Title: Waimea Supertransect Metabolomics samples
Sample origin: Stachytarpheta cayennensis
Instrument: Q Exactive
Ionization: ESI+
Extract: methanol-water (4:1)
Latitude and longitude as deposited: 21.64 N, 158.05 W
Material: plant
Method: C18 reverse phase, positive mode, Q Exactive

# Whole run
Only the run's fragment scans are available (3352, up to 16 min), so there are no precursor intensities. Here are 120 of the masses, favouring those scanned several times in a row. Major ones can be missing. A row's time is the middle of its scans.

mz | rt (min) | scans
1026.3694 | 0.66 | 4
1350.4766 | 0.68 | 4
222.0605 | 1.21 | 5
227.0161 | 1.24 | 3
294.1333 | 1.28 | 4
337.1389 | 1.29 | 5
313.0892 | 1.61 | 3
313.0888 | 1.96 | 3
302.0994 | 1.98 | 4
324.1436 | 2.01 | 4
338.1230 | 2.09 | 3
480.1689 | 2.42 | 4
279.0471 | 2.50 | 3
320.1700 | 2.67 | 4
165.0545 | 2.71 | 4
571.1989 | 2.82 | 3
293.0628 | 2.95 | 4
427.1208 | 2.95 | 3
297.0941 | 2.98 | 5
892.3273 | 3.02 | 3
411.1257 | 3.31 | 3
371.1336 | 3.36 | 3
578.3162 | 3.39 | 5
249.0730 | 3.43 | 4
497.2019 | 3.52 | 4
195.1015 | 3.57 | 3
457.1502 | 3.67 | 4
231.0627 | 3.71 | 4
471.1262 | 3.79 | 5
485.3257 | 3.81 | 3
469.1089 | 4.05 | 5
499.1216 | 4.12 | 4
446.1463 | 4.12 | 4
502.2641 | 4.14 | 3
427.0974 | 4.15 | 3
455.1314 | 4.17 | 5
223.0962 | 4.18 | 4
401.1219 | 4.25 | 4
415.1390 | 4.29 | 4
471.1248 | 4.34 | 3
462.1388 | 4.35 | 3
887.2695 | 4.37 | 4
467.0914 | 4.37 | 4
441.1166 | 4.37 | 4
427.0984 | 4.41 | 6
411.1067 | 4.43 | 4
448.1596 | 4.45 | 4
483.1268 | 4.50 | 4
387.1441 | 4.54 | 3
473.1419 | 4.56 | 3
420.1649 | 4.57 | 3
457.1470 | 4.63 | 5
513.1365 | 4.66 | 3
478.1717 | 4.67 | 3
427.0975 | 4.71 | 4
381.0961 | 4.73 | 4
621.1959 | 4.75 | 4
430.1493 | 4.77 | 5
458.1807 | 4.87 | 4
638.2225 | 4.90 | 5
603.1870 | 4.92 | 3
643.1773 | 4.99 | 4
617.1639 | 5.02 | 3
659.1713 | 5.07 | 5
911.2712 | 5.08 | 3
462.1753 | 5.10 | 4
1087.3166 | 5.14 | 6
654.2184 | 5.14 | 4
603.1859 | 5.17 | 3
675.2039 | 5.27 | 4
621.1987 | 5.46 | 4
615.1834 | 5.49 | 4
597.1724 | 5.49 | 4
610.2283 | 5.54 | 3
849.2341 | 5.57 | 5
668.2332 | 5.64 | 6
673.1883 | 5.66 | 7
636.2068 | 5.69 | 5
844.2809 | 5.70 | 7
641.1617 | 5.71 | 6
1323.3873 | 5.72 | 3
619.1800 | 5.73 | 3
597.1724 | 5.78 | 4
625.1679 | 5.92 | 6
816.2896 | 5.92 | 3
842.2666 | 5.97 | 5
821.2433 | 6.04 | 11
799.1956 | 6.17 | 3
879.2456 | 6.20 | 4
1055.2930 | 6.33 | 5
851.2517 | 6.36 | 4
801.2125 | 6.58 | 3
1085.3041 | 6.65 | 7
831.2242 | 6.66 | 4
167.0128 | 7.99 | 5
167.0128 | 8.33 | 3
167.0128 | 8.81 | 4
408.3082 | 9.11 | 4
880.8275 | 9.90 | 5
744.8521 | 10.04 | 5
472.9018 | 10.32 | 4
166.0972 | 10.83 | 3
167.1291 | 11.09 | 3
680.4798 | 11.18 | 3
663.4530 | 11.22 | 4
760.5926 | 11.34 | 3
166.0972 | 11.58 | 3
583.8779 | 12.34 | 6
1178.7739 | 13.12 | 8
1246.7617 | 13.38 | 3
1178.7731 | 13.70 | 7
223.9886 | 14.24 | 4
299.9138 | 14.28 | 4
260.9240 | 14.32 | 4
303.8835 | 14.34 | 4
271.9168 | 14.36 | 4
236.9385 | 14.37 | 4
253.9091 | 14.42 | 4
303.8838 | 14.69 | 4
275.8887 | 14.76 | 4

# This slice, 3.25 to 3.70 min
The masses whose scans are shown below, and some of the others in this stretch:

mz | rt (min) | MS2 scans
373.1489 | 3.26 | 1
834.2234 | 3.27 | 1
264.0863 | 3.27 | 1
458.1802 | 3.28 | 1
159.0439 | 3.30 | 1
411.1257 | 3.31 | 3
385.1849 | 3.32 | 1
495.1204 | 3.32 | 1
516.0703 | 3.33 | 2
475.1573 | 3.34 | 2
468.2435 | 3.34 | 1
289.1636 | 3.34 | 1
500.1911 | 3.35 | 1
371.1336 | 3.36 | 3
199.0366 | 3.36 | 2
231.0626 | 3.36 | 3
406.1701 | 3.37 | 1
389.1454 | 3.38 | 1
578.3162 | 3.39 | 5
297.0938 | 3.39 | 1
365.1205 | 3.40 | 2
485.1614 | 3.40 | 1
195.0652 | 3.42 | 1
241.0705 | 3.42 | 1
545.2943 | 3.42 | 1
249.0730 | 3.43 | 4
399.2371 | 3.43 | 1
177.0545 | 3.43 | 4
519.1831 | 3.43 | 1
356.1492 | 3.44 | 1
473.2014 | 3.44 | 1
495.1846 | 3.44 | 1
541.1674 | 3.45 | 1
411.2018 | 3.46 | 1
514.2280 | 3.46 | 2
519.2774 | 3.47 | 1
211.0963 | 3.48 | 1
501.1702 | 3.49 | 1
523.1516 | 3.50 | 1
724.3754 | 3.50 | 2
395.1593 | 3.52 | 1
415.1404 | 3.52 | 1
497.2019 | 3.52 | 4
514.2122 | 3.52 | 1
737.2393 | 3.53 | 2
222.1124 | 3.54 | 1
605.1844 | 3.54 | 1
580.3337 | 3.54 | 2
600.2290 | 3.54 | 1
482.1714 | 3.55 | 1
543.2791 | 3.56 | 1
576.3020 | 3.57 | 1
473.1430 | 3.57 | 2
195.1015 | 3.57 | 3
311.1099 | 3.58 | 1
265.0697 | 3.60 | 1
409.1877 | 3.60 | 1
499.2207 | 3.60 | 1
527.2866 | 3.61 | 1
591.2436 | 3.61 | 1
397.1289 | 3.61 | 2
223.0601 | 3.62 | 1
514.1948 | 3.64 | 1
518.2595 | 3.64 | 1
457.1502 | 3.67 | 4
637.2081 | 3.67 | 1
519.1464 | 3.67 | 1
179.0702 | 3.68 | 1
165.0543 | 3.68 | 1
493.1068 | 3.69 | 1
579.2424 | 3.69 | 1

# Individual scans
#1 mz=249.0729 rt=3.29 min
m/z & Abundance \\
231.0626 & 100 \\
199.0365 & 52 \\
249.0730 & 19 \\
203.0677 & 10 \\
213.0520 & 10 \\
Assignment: Tentatively Genipin, COC(=O)C1=COC(O)C2C(CO)=CCC12 (C11H14O5, [M+Na]+). Confidence 0.58.
Fragment ions: 203.0677 C10H12NaO3+ (loss of CH2O2); 231.0626 C11H12NaO4+ (loss of H2O); 249.0730 C11H14NaO5+ precursor
Chance of each structure for C11H14O5 [M+Na]+: Genipin, COC(=O)C1=COC(O)C2C(CO)=CCC12, p=0.58; COC(=O)C1=C2CCC(C)=C2C(O)OC1O, p=0.07; other, p=0.35

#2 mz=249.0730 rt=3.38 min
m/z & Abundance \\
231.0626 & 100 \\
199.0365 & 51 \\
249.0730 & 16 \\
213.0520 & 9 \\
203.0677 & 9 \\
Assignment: Tentatively Genipin, COC(=O)C1=COC(O)C2C(CO)=CCC12 (C11H14O5, [M+Na]+). Confidence 0.58.
Fragment ions: 203.0677 C10H12NaO3+ (loss of CH2O2); 231.0626 C11H12NaO4+ (loss of H2O); 249.0730 C11H14NaO5+ precursor
Chance of each structure for C11H14O5 [M+Na]+: Genipin, COC(=O)C1=COC(O)C2C(CO)=CCC12, p=0.58; COC(=O)C1=C2CCC(C)=C2C(O)OC1O, p=0.07; other, p=0.35

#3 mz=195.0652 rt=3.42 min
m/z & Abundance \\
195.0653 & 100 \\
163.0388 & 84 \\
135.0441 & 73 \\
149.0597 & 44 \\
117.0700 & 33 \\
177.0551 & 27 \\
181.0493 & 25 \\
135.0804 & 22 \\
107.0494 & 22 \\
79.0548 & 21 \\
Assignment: Ion formula C10H11O4+; adduct and structure open. Confidence 1.00.
Fragment ions: 79.0548 C6H7+; 107.0494 C7H7O+ (loss of C3H4O3); 117.0700 C9H9+ (loss of CH2O4); 135.0441 C8H7O2+ (loss of C2H4O2); 149.0597 C9H9O2+ (loss of CH2O2); 163.0388 C9H7O3+ (loss of CH4O); 177.0551 C10H9O3+ (loss of H2O); 181.0493 C9H9O4+ (loss of CH2); 195.0653 C10H11O4+ precursor

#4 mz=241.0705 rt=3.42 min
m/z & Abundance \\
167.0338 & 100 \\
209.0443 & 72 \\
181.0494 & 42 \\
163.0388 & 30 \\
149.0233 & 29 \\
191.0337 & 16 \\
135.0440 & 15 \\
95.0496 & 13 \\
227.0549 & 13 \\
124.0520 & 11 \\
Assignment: Ion C11H13O6+, likely [M+H]+ of C11H12O6; structure open. Confidence 0.85.
Fragment ions: 95.0496 C6H7O+; 124.0520 C7H8O2+•; 135.0440 C8H7O2+; 149.0233 C8H5O3+ (loss of C3H8O3); 163.0388 C9H7O3+ (loss of C2H6O3); 167.0338 C8H7O4+ (loss of C3H6O2); 181.0494 C9H9O4+ (loss of C2H4O2); 191.0337 C10H7O4+; 209.0443 C10H9O5+ (loss of CH4O); 227.0549 C10H11O6+ (loss of CH2)

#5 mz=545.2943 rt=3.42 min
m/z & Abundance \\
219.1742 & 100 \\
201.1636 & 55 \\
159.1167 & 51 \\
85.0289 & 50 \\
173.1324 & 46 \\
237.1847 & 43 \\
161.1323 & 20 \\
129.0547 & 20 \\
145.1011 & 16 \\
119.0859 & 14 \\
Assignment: Tentative composition C27H45O11+. Confidence 0.78.
Fragment ions: 85.0289 C4H5O2+; 119.0859 C9H11+; 129.0547 C6H9O3+; 145.1011 C11H13+; 159.1167 C12H15+; 161.1323 C12H17+; 173.1324 C13H17+; 201.1636 C15H21+; 219.1742 C15H23O+; 237.1847 C15H25O2+

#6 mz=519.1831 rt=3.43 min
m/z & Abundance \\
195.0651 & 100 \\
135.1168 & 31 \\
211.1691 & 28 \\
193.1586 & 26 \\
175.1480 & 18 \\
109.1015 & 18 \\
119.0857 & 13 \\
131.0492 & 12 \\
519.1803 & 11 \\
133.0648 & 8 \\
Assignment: Ion C24H32NaO11+, likely [M+Na]+ of C24H32O11; structure open. A better scan would help confirm this. Confidence 0.89.
Fragment ions: 109.1015 C8H13+; 119.0857 C9H11+; 131.0492 C9H7O+; 133.0648 C9H9O+; 135.1168 C10H15+; 175.1480 C13H19+; 193.1586 C13H21O+; 195.0651 C10H11O4+; 211.1691 C13H23O2+; 519.1803 C24H32NaO11+ precursor

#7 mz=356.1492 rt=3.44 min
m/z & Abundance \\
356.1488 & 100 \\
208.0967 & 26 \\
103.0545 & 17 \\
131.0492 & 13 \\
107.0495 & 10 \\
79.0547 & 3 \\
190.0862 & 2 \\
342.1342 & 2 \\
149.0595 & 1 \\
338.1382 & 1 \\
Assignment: Ion C20H22NO5+, likely [M+H]+ of C20H21NO5; structure open. Confidence 0.71.
Fragment ions: 79.0547 C6H7+; 103.0545 C8H7+; 107.0495 C7H7O+; 131.0492 C9H7O+; 149.0595 C9H9O2+; 190.0862 C11H12NO2+; 208.0967 C11H14NO3+; 338.1382 C20H20NO4+ (loss of H2O); 342.1342 C19H20NO5+ (loss of CH2); 356.1488 C20H22NO5+ precursor

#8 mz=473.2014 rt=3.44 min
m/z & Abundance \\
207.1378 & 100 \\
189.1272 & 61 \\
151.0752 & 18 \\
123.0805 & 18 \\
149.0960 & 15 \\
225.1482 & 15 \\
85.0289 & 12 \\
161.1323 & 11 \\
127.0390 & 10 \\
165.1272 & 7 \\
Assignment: Ion formula C22H33O11+; adduct and structure open. Confidence 0.99.
Fragment ions: 85.0289 C4H5O2+; 123.0805 C8H11O+; 127.0390 C6H7O3+; 149.0960 C10H13O+; 151.0752 C9H11O2+; 161.1323 C12H17+; 165.1272 C11H17O+; 189.1272 C13H17O+; 207.1378 C13H19O2+; 225.1482 C13H21O3+

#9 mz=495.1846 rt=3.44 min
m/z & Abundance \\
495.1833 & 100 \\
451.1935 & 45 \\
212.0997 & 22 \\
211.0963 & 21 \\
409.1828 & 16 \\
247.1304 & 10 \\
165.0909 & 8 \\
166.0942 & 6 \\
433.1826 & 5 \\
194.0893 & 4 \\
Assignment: Tentative composition C22H32NaO11+. Confidence 0.59.
Fragment ions: 165.0909 C10H13O2+; 211.0963 C11H15O4+; 247.1304 C13H20NaO3+; 409.1828 C19H30NaO8+ (loss of C3H2O3); 433.1826 C21H30NaO8+ (loss of CH2O3); 451.1935 C21H32NaO9+ (loss of CO2); 495.1833 C22H32NaO11+ precursor

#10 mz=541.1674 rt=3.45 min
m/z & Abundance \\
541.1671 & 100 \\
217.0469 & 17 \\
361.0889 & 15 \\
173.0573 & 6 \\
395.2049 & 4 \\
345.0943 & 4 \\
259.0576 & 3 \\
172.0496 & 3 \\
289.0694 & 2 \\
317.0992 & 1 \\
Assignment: Ion C26H30NaO11+, likely [M+Na]+ of C26H30O11; structure open. Confidence 0.95.
Fragment ions: 172.0496 C9H9NaO2+•; 173.0573 C9H10NaO2+; 217.0469 C10H10NaO4+; 259.0576 C12H12NaO5+; 289.0694 C13H14NaO6+; 317.0992 C15H18NaO6+; 345.0943 C16H18NaO7+; 361.0889 C16H18NaO8+; 541.1671 C26H30NaO11+ precursor

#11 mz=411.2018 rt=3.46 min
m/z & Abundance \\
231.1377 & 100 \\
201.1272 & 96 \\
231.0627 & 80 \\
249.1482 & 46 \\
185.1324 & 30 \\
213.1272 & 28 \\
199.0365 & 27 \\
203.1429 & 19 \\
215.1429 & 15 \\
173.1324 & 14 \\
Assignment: Tentative composition C21H31O8+. A better scan would help confirm this. Confidence 0.72.
Fragment ions: 173.1324 C13H17+; 185.1324 C14H17+; 201.1272 C14H17O+; 203.1429 C14H19O+; 213.1272 C15H17O+; 215.1429 C15H19O+; 231.1377 C15H19O2+; 249.1482 C15H21O3+

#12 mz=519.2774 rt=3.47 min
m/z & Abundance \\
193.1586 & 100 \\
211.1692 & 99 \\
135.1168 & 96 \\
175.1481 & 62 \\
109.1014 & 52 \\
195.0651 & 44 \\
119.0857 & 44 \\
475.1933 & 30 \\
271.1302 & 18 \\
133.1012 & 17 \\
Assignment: Ion C25H43O11+, likely [M+H]+ of C25H42O11; structure open. Confidence 0.93.
Fragment ions: 109.1014 C8H13+; 119.0857 C9H11+; 133.1012 C10H13+; 135.1168 C10H15+; 175.1481 C13H19+; 193.1586 C13H21O+; 195.0651 C10H11O4+; 211.1692 C13H23O2+

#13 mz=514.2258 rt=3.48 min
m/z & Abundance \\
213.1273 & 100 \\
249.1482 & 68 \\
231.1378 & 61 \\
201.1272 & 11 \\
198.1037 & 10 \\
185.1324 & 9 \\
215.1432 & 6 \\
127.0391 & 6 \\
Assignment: Appears at about the same time as scan 6, and the two masses fit one molecule, C24H32O11, as [M+Na]+ there and [M+NH4]+ here. So this ion is probably C24H36NO11+.
Fragment ions: 127.0391 C6H7O3+; 185.1324 C14H17+; 198.1037 C14H14O+•; 201.1272 C14H17O+; 213.1273 C15H17O+; 215.1432 C15H19O+; 231.1378 C15H19O2+; 249.1482 C15H21O3+

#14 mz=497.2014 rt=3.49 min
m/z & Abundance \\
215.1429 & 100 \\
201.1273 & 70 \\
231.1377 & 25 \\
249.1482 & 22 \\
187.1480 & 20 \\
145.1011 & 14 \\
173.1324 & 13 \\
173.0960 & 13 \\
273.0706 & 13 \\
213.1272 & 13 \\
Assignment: Ion formula C24H33O11+; adduct and structure open. Confidence 0.92.
Fragment ions: 145.1011 C11H13+; 173.0960 C12H13O+; 173.1324 C13H17+; 187.1480 C14H19+; 201.1273 C14H17O+; 213.1272 C15H17O+; 215.1429 C15H19O+; 231.1377 C15H19O2+; 249.1482 C15H21O3+

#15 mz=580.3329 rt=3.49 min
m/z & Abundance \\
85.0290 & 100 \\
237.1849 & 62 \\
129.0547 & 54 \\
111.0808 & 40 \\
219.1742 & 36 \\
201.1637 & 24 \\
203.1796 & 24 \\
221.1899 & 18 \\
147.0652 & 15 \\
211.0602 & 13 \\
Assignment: Ion C27H50NO12+, likely [M+NH4]+ of C27H46O12; structure open. Confidence 0.98.
Fragment ions: 85.0290 C4H5O2+; 111.0808 C7H11O+; 129.0547 C6H9O3+; 147.0652 C6H11O4+; 201.1637 C15H21+; 203.1796 C15H23+; 211.0602 C10H11O5+; 219.1742 C15H23O+; 221.1899 C15H25O+; 237.1849 C15H25O2+

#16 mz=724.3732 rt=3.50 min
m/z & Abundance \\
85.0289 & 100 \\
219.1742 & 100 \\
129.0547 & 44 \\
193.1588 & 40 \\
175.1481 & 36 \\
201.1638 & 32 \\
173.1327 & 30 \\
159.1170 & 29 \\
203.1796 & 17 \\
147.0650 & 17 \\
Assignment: Ion C33H58NO16+, likely [M+NH4]+ of C33H54O16; structure open. Confidence 0.97.
Fragment ions: 85.0289 C4H5O2+; 129.0547 C6H9O3+; 147.0650 C6H11O4+; 159.1170 C12H15+; 173.1327 C13H17+; 175.1481 C13H19+; 193.1588 C13H21O+; 201.1638 C15H21+; 203.1796 C15H23+; 219.1742 C15H23O+
Chance of each structure for C33H54O16 [M+NH4]+: CC(C=CC1=C(C)CC(OC2OC(CO)C(O)C(O)C2O)CC1(C)C)=CCOC1OC(COC2OC(C)C(O)C(O)C2O)C(O)C(O)C1O, p=0.14; other, p=0.86

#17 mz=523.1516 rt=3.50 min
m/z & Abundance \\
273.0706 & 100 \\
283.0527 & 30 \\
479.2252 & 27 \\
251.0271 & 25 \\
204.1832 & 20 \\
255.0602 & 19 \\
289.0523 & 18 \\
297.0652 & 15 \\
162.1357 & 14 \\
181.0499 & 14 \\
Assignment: Formula: undetermined. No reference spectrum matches.

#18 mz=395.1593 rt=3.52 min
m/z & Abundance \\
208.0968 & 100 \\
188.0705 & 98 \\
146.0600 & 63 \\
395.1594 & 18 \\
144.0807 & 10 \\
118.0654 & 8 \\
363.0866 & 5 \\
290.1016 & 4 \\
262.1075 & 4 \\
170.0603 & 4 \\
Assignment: Ion C22H23N2O5+, likely [M+H]+ of C22H22N2O5; structure open. Confidence 0.86.
Fragment ions: 118.0654 C8H8N+; 144.0807 C10H10N+; 146.0600 C9H8NO+; 170.0603 C11H8NO+; 188.0705 C11H10NO2+; 208.0968 C11H14NO3+; 262.1075 C14H16NO4+; 395.1594 C22H23N2O5+ precursor

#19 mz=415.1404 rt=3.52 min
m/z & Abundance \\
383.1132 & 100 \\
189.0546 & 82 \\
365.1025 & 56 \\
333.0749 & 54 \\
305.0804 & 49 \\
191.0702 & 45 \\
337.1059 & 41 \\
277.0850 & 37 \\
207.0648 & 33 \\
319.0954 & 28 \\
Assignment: Likely calcium adduct ion: CaC16H27N2O8+. Confidence 0.63.

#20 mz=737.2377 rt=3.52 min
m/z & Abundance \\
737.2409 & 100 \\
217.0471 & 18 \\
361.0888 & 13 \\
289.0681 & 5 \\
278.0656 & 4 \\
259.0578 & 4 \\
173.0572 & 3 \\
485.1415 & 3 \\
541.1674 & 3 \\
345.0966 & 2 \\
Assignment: Ion C36H42NaO15+, likely [M+Na]+ of C36H42O15; structure open. Confidence 0.75.
Fragment ions: 173.0572 C9H10NaO2+; 217.0471 C10H10NaO4+; 259.0578 C12H12NaO5+; 289.0681 C13H14NaO6+; 345.0966 C18H17O7+; 361.0888 C16H18NaO8+; 485.1415 C23H26NaO10+; 541.1674 C26H30NaO11+; 737.2409 C36H42NaO15+ precursor

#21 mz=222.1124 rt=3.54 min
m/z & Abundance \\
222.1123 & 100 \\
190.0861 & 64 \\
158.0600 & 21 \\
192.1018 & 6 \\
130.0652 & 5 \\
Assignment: Ion formula C12H16NO3+; adduct and structure open. Confidence 1.00.
Fragment ions: 130.0652 C9H8N+ (loss of C3H8O3); 158.0600 C10H8NO+; 190.0861 C11H12NO2+ (loss of CH4O); 192.1018 C11H14NO2+ (loss of CH2O); 222.1123 C12H16NO3+ precursor

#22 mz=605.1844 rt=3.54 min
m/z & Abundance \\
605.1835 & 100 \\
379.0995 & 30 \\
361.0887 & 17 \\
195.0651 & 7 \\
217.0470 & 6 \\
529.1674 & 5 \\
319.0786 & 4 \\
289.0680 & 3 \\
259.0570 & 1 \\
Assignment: Ion C27H34NaO14+, likely [M+Na]+ of C27H34O14; structure open. Confidence 0.99.
Fragment ions: 195.0651 C10H11O4+; 217.0470 C10H10NaO4+; 289.0680 C13H14NaO6+; 319.0786 C14H16NaO7+; 379.0995 C16H20NaO9+; 529.1674 C25H30NaO11+ (loss of C2H4O3); 605.1835 C27H34NaO14+ precursor

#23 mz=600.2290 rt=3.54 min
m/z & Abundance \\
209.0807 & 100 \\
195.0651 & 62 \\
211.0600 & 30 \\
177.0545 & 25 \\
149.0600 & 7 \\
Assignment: Appears at about the same time as scan 22, and together they fit one molecule, C27H34O14, as [M+Na]+ there and [M+NH4]+ here. The ion is then C27H38NO14+.
Fragment ions: 149.0600 C9H9O2+; 177.0545 C10H9O3+; 195.0651 C10H11O4+; 209.0807 C11H13O4+; 211.0600 C10H11O5+

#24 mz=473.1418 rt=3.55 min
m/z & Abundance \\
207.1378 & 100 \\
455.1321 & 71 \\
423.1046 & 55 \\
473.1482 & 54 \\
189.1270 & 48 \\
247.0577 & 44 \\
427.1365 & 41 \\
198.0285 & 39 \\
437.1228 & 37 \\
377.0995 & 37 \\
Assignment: Mass differences fit H2O to 455.1321, 2 H2O to 437.1228, CH2O2 to 427.1365. Ranked ion formulas (unconfirmed): C22H26NaO10+, score 0.83. If right, neutral C22H26O10, [M+Na]+. Assuming C22H26NaO10+: fragment formulas: 455.1321 C22H24NaO9+, 427.1365 C21H24NaO8+, 247.0577 C11H12NaO5+, 207.1378 C13H19O2+, 189.1270 C13H17O+. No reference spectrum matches.

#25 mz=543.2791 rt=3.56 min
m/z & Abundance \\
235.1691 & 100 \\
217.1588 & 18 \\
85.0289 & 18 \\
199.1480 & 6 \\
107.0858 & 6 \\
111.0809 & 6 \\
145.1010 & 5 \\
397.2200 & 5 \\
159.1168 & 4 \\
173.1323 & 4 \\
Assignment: Ion formula C27H43O11+; adduct and structure open. Confidence 1.00. Class: Prenol lipids.
Fragment ions: 85.0289 C4H5O2+; 107.0858 C8H11+; 111.0809 C7H11O+; 145.1010 C11H13+; 159.1168 C12H15+; 173.1323 C13H17+; 199.1480 C15H19+; 217.1588 C15H21O+; 235.1691 C15H23O2+

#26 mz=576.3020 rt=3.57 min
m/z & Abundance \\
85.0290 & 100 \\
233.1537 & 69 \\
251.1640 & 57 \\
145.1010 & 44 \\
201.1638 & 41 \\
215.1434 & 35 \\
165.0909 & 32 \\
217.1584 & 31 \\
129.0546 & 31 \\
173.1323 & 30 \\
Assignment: Ion C27H46NO12+, likely [M+NH4]+ of C27H42O12; structure open. Confidence 0.97.
Fragment ions: 85.0290 C4H5O2+; 129.0546 C6H9O3+; 145.1010 C11H13+; 165.0909 C10H13O2+; 173.1323 C13H17+; 201.1638 C15H21+; 215.1434 C15H19O+; 217.1584 C15H21O+; 233.1537 C15H21O2+; 251.1640 C15H23O3+

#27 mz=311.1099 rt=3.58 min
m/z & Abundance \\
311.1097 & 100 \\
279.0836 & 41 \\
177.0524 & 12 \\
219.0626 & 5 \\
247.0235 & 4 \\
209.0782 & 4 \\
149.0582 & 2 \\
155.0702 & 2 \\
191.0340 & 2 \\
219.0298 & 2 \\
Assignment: Ion C13H20NaO7+, likely [M+Na]+ of C13H20O7; structure open. Confidence 0.97.
Fragment ions: 149.0582 C7H10NaO2+; 155.0702 C8H11O3+; 177.0524 C8H10NaO3+; 191.0340 C10H7O4+; 209.0782 C9H14NaO4+; 219.0626 C10H12NaO4+ (loss of C3H8O3); 279.0836 C12H16NaO6+ (loss of CH4O); 311.1097 C13H20NaO7+ precursor

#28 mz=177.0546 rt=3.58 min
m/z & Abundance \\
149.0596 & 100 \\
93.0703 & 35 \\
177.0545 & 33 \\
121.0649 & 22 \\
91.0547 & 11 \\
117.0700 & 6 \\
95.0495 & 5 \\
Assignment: Ion formula C10H9O3+; adduct and structure open. Confidence 1.00.
Fragment ions: 91.0547 C7H7+ (loss of C3H2O3); 93.0703 C7H9+ (loss of C3O3); 95.0495 C6H7O+ (loss of C4H2O2); 121.0649 C8H9O+ (loss of C2O2); 149.0596 C9H9O2+ (loss of CO); 177.0545 C10H9O3+ precursor

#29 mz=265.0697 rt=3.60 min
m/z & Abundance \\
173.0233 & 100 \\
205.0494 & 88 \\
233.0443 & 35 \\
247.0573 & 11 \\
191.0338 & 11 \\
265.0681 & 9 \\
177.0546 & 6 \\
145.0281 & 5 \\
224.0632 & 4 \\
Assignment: Level 4: C13H12O6 | [M+H]+.
Fragment ions: 145.0281 C9H5O2+; 177.0546 C10H9O3+ (loss of C3H4O3); 191.0338 C10H7O4+ (loss of C3H6O2); 205.0494 C11H9O4+ (loss of C2H4O2); 233.0443 C12H9O5+ (loss of CH4O); 265.0681 C13H13O6+ precursor

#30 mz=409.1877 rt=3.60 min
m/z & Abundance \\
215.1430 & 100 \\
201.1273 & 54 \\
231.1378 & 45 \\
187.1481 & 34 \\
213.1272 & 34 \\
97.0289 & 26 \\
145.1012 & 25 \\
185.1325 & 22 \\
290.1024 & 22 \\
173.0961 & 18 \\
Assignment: Ion formula C21H29O8+; adduct and structure open. Confidence 0.96.
Fragment ions: 97.0289 C5H5O2+; 145.1012 C11H13+; 173.0961 C12H13O+; 185.1325 C14H17+; 187.1481 C14H19+; 201.1273 C14H17O+; 213.1272 C15H17O+; 215.1430 C15H19O+; 231.1378 C15H19O2+

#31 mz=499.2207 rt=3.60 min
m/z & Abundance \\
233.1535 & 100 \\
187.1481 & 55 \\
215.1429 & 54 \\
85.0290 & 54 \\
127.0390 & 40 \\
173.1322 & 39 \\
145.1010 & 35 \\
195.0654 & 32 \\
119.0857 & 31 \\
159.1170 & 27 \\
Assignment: Low-mass fragments fit 173.1322 C13H17+, 159.1170 C12H15+, 145.1010 C11H13+, 127.0390 C6H7O3+, 119.0857 C9H11+, 85.0290 C4H5O2+. Ranked ion formulas (unconfirmed): C21H41O9P2+, score 0.23. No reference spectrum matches.

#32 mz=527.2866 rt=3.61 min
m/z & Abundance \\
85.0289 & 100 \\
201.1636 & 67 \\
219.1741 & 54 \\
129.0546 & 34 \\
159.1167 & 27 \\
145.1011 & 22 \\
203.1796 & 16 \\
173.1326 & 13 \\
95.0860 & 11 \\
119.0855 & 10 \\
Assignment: Comes out with scan 15, and the two masses fit one molecule, C27H46O12, as [M+NH4]+ there and [M+H-2H2O]+ here. From this scan alone: Low-mass fragments fit 173.1326 C13H17+, 159.1167 C12H15+, 145.1011 C11H13+, 129.0546 C6H9O3+, 119.0855 C9H11+, 95.0860 C7H11+, 85.0289 C4H5O2+. Ranked ion formulas (unconfirmed): C27H43O10+, score 0.24. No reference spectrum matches.

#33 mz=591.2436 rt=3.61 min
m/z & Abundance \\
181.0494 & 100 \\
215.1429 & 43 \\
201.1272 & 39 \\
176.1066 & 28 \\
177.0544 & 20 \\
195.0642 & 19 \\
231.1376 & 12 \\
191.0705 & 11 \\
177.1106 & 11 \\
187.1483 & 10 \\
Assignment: Ion formula C30H39O12+; adduct and structure open. Confidence 0.90.
Fragment ions: 177.0544 C10H9O3+; 181.0494 C9H9O4+; 187.1483 C14H19+; 191.0705 C11H11O3+; 201.1272 C14H17O+; 215.1429 C15H19O+; 231.1376 C15H19O2+

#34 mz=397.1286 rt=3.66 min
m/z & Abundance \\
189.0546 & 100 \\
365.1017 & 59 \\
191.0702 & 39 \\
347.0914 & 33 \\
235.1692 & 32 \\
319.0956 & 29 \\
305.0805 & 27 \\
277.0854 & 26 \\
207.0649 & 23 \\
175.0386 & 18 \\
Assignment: Ion C22H21O7+, likely [M+H]+ of C22H20O7; structure open. Confidence 0.82.
Fragment ions: 175.0386 C10H7O3+; 189.0546 C11H9O3+; 191.0702 C11H11O3+; 207.0649 C11H11O4+; 305.0805 C19H13O4+ (loss of C3H8O3); 347.0914 C21H15O5+; 365.1017 C21H17O6+ (loss of CH4O)
Chance of each structure for C22H20O7 [M+H]+: Preussomerin YT2, COC1CCC23Oc4cccc5c4C(Oc4ccc(O)c1c42)(O3)C(OC)CC5=O, p=0.23; COc1cccc2c1C(=O)CC(OC)C21OC2c3c1ccc(O)c3C(O)C1OC21, p=0.05; other, p=0.72

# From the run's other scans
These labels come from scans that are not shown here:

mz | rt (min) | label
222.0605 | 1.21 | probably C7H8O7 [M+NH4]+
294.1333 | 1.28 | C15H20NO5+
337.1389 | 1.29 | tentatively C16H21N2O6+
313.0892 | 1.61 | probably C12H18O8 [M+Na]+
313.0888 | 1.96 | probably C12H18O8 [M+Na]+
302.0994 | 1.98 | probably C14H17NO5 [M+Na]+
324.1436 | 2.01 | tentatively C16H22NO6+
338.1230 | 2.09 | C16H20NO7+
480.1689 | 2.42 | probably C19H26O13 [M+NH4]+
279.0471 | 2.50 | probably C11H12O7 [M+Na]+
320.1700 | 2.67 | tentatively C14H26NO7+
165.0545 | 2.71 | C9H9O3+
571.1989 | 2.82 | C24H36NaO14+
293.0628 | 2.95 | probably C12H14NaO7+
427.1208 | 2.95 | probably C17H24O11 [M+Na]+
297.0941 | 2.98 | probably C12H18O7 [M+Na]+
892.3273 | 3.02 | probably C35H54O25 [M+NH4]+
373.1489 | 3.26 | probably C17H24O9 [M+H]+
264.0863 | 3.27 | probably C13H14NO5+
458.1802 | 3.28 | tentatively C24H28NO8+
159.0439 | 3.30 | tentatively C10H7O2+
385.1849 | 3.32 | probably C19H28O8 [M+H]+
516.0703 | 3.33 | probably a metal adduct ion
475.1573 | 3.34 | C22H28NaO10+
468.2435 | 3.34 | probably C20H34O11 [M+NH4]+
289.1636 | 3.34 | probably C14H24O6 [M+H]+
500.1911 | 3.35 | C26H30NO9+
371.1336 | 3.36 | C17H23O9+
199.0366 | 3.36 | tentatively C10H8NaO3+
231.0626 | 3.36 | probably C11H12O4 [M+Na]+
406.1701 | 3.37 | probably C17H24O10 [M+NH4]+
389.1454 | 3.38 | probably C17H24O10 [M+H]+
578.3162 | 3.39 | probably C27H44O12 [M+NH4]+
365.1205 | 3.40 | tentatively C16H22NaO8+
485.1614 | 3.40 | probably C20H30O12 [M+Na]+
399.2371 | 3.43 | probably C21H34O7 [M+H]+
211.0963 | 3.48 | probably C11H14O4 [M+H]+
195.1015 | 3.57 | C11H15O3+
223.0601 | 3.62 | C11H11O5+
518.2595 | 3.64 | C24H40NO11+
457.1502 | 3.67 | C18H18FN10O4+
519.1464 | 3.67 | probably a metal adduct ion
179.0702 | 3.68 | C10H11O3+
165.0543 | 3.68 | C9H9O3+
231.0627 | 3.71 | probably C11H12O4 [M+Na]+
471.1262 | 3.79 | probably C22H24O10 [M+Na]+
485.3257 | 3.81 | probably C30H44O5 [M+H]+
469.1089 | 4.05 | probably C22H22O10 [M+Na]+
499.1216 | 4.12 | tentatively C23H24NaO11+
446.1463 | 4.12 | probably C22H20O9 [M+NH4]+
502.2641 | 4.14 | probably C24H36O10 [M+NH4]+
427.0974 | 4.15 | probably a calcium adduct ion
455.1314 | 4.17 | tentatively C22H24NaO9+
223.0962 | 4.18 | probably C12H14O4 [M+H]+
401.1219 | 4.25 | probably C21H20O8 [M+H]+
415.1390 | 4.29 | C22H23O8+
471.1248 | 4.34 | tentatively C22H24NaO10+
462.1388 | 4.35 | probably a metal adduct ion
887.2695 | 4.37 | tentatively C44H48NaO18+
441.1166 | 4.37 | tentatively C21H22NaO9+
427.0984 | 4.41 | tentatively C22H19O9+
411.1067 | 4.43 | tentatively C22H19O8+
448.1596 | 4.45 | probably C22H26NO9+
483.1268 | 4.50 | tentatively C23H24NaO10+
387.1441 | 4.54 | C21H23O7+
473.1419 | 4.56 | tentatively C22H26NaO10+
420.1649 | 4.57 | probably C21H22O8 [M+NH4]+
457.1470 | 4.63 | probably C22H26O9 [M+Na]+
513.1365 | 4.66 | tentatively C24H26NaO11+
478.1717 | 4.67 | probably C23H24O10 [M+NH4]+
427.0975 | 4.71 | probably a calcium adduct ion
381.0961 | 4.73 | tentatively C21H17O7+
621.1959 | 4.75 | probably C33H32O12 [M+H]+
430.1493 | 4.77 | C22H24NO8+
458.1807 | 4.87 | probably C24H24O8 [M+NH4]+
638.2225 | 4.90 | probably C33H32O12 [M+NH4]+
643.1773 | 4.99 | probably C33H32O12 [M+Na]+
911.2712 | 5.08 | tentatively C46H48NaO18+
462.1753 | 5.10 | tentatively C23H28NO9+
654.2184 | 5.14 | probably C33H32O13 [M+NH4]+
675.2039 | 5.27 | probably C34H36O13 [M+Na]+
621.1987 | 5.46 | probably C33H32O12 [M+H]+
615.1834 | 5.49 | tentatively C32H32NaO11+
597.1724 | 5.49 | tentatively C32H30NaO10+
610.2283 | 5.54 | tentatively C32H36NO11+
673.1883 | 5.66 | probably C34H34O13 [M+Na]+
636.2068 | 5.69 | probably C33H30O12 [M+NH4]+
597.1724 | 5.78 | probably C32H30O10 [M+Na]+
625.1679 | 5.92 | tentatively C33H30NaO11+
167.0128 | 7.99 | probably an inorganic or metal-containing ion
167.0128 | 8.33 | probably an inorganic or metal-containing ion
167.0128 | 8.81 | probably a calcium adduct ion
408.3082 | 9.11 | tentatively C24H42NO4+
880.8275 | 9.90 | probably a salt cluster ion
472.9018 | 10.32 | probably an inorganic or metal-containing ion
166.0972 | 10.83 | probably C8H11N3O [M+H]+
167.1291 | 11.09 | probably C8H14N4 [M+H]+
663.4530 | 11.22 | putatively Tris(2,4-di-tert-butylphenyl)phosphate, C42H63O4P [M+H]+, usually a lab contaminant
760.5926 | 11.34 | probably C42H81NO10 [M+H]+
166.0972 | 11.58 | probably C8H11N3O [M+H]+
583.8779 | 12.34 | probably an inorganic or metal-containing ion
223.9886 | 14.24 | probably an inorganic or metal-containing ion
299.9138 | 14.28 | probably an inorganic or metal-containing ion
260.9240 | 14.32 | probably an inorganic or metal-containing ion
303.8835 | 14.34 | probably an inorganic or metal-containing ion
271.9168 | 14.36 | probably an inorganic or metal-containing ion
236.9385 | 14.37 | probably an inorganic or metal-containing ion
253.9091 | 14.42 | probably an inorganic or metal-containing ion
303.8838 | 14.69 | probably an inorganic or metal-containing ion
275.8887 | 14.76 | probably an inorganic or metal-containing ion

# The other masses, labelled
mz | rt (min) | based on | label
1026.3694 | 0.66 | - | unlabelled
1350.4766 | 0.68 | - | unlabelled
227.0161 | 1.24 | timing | probably [M+Na]+ of the molecule that gives 222.0605 (C7H8O7)
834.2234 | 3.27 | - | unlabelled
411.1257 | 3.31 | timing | probably [M+Na]+ of the molecule that gives 389.1454 (C17H24O10)
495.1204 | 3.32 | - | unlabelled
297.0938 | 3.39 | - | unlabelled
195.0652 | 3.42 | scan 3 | C10H11O4+
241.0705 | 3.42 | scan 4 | probably C11H12O6 [M+H]+
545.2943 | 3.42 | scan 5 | tentatively C27H45O11+
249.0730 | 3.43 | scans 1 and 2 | tentatively Genipin, C11H14O5 [M+Na]+
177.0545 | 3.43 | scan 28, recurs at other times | C10H9O3+ (perhaps background, or a peak's tail)
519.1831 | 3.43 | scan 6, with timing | probably [M+Na]+ of the molecule that gives 514.2280 (C24H32O11)
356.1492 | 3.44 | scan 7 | probably C20H21NO5 [M+H]+
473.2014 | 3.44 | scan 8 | C22H33O11+
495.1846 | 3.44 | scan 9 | tentatively C22H32NaO11+
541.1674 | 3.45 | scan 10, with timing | probably C26H30O11 [M+Na]+, though it may just be [M+2Na-H]+ of the molecule that gives 514.2280 (C24H32O11)
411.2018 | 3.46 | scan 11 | tentatively C21H31O8+
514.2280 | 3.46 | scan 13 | probably C24H32O11 [M+NH4]+
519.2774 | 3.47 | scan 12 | probably C25H42O11 [M+H]+
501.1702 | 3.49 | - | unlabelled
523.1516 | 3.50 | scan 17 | unlabelled
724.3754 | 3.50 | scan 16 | probably C33H54O16 [M+NH4]+
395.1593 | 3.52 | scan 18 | probably C22H22N2O5 [M+H]+
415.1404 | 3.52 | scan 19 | probably a calcium adduct ion
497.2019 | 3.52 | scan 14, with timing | probably [M+H]+ of the molecule that gives 514.2280 (C24H32O11)
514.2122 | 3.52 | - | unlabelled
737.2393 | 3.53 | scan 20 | probably C36H42O15 [M+Na]+
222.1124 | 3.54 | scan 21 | C12H16NO3+
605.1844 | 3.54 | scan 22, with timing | probably [M+Na]+ of the molecule that gives 600.2290 (C27H34O14)
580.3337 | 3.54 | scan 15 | probably C27H46O12 [M+NH4]+
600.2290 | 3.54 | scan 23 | probably C27H34O14 [M+NH4]+
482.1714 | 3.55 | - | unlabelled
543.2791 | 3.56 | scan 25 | C27H43O11+
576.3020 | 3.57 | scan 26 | probably C27H42O12 [M+NH4]+
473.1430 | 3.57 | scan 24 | unlabelled
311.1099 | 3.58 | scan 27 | probably C13H20O7 [M+Na]+
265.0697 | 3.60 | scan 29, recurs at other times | probably C13H12O6 [M+H]+ (perhaps background, or a peak's tail)
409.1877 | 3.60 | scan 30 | C21H29O8+
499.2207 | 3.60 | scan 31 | unlabelled
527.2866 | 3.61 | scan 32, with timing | probably [M+H-2H2O]+ of the molecule that gives 580.3337 (C27H46O12)
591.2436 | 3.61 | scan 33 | C30H39O12+
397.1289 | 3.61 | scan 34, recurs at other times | probably C22H20O7 [M+H]+ (perhaps background, or a peak's tail)
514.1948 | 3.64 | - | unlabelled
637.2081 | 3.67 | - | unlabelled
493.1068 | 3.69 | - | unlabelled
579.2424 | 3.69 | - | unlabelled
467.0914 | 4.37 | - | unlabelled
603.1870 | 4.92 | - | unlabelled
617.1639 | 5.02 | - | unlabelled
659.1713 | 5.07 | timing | probably [M+Na]+ of the molecule that gives 654.2184 (C33H32O13)
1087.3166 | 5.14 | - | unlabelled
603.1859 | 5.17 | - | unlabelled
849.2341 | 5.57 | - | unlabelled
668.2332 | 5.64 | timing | probably [M+NH4]+ of the molecule that gives 673.1883 (C34H34O13)
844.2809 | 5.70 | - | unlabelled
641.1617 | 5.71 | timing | probably [M+Na]+ of the molecule that gives 636.2068 (C33H30O12)
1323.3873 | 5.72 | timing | probably [2M+Na]+ of the molecule that gives 673.1883 (C34H34O13)
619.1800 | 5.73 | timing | probably [M+H]+ of the molecule that gives 636.2068 (C33H30O12)
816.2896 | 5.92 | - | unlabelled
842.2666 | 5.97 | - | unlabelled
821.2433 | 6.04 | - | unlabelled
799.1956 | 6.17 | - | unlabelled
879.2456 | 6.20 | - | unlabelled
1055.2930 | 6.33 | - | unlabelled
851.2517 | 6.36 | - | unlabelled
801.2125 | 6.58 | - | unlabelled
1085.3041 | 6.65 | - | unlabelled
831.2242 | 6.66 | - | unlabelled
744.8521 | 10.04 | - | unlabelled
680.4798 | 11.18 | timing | probably [M+NH4]+ of the molecule that gives 663.4530 (putatively Tris(2,4-di-tert-butylphenyl)phosphate), usually a lab contaminant
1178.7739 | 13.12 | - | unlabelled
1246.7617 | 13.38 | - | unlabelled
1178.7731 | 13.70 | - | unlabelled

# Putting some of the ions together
- At 1.21 min, 2 masses probably come from one molecule, C7H8O7: 222.0605 [M+NH4]+ and 227.0161 [M+Na]+.
- At 3.38 min, 2 masses probably come from one molecule, C17H24O10: 389.1454 [M+H]+ and 411.1257 [M+Na]+.
- At 3.46 min, 3 masses probably come from one molecule, C24H32O11: 514.2280 [M+NH4]+, 497.2019 [M+H]+ and 519.1831 [M+Na]+.
- At 3.54 min, 2 masses probably come from one molecule, C27H46O12: 580.3337 [M+NH4]+ and 527.2866 [M+H-2H2O]+.
- At 3.54 min, 2 masses probably come from one molecule, C27H34O14: 600.2290 [M+NH4]+ and 605.1844 [M+Na]+.
- At 5.14 min, 2 masses probably come from one molecule, C33H32O13: 654.2184 [M+NH4]+ and 659.1713 [M+Na]+.
- At 5.66 min, 3 masses probably come from one molecule, C34H34O13: 673.1883 [M+Na]+, 668.2332 [M+NH4]+ and 1323.3873 [2M+Na]+.
- At 5.69 min, 3 masses probably come from one molecule, C33H30O12: 636.2068 [M+NH4]+, 619.1800 [M+H]+ and 641.1617 [M+Na]+.
- At 11.22 min, 2 masses probably come from one molecule, putatively Tris(2,4-di-tert-butylphenyl)phosphate (C42H63O4P), usually a lab contaminant: 663.4530 [M+H]+ and 680.4798 [M+NH4]+.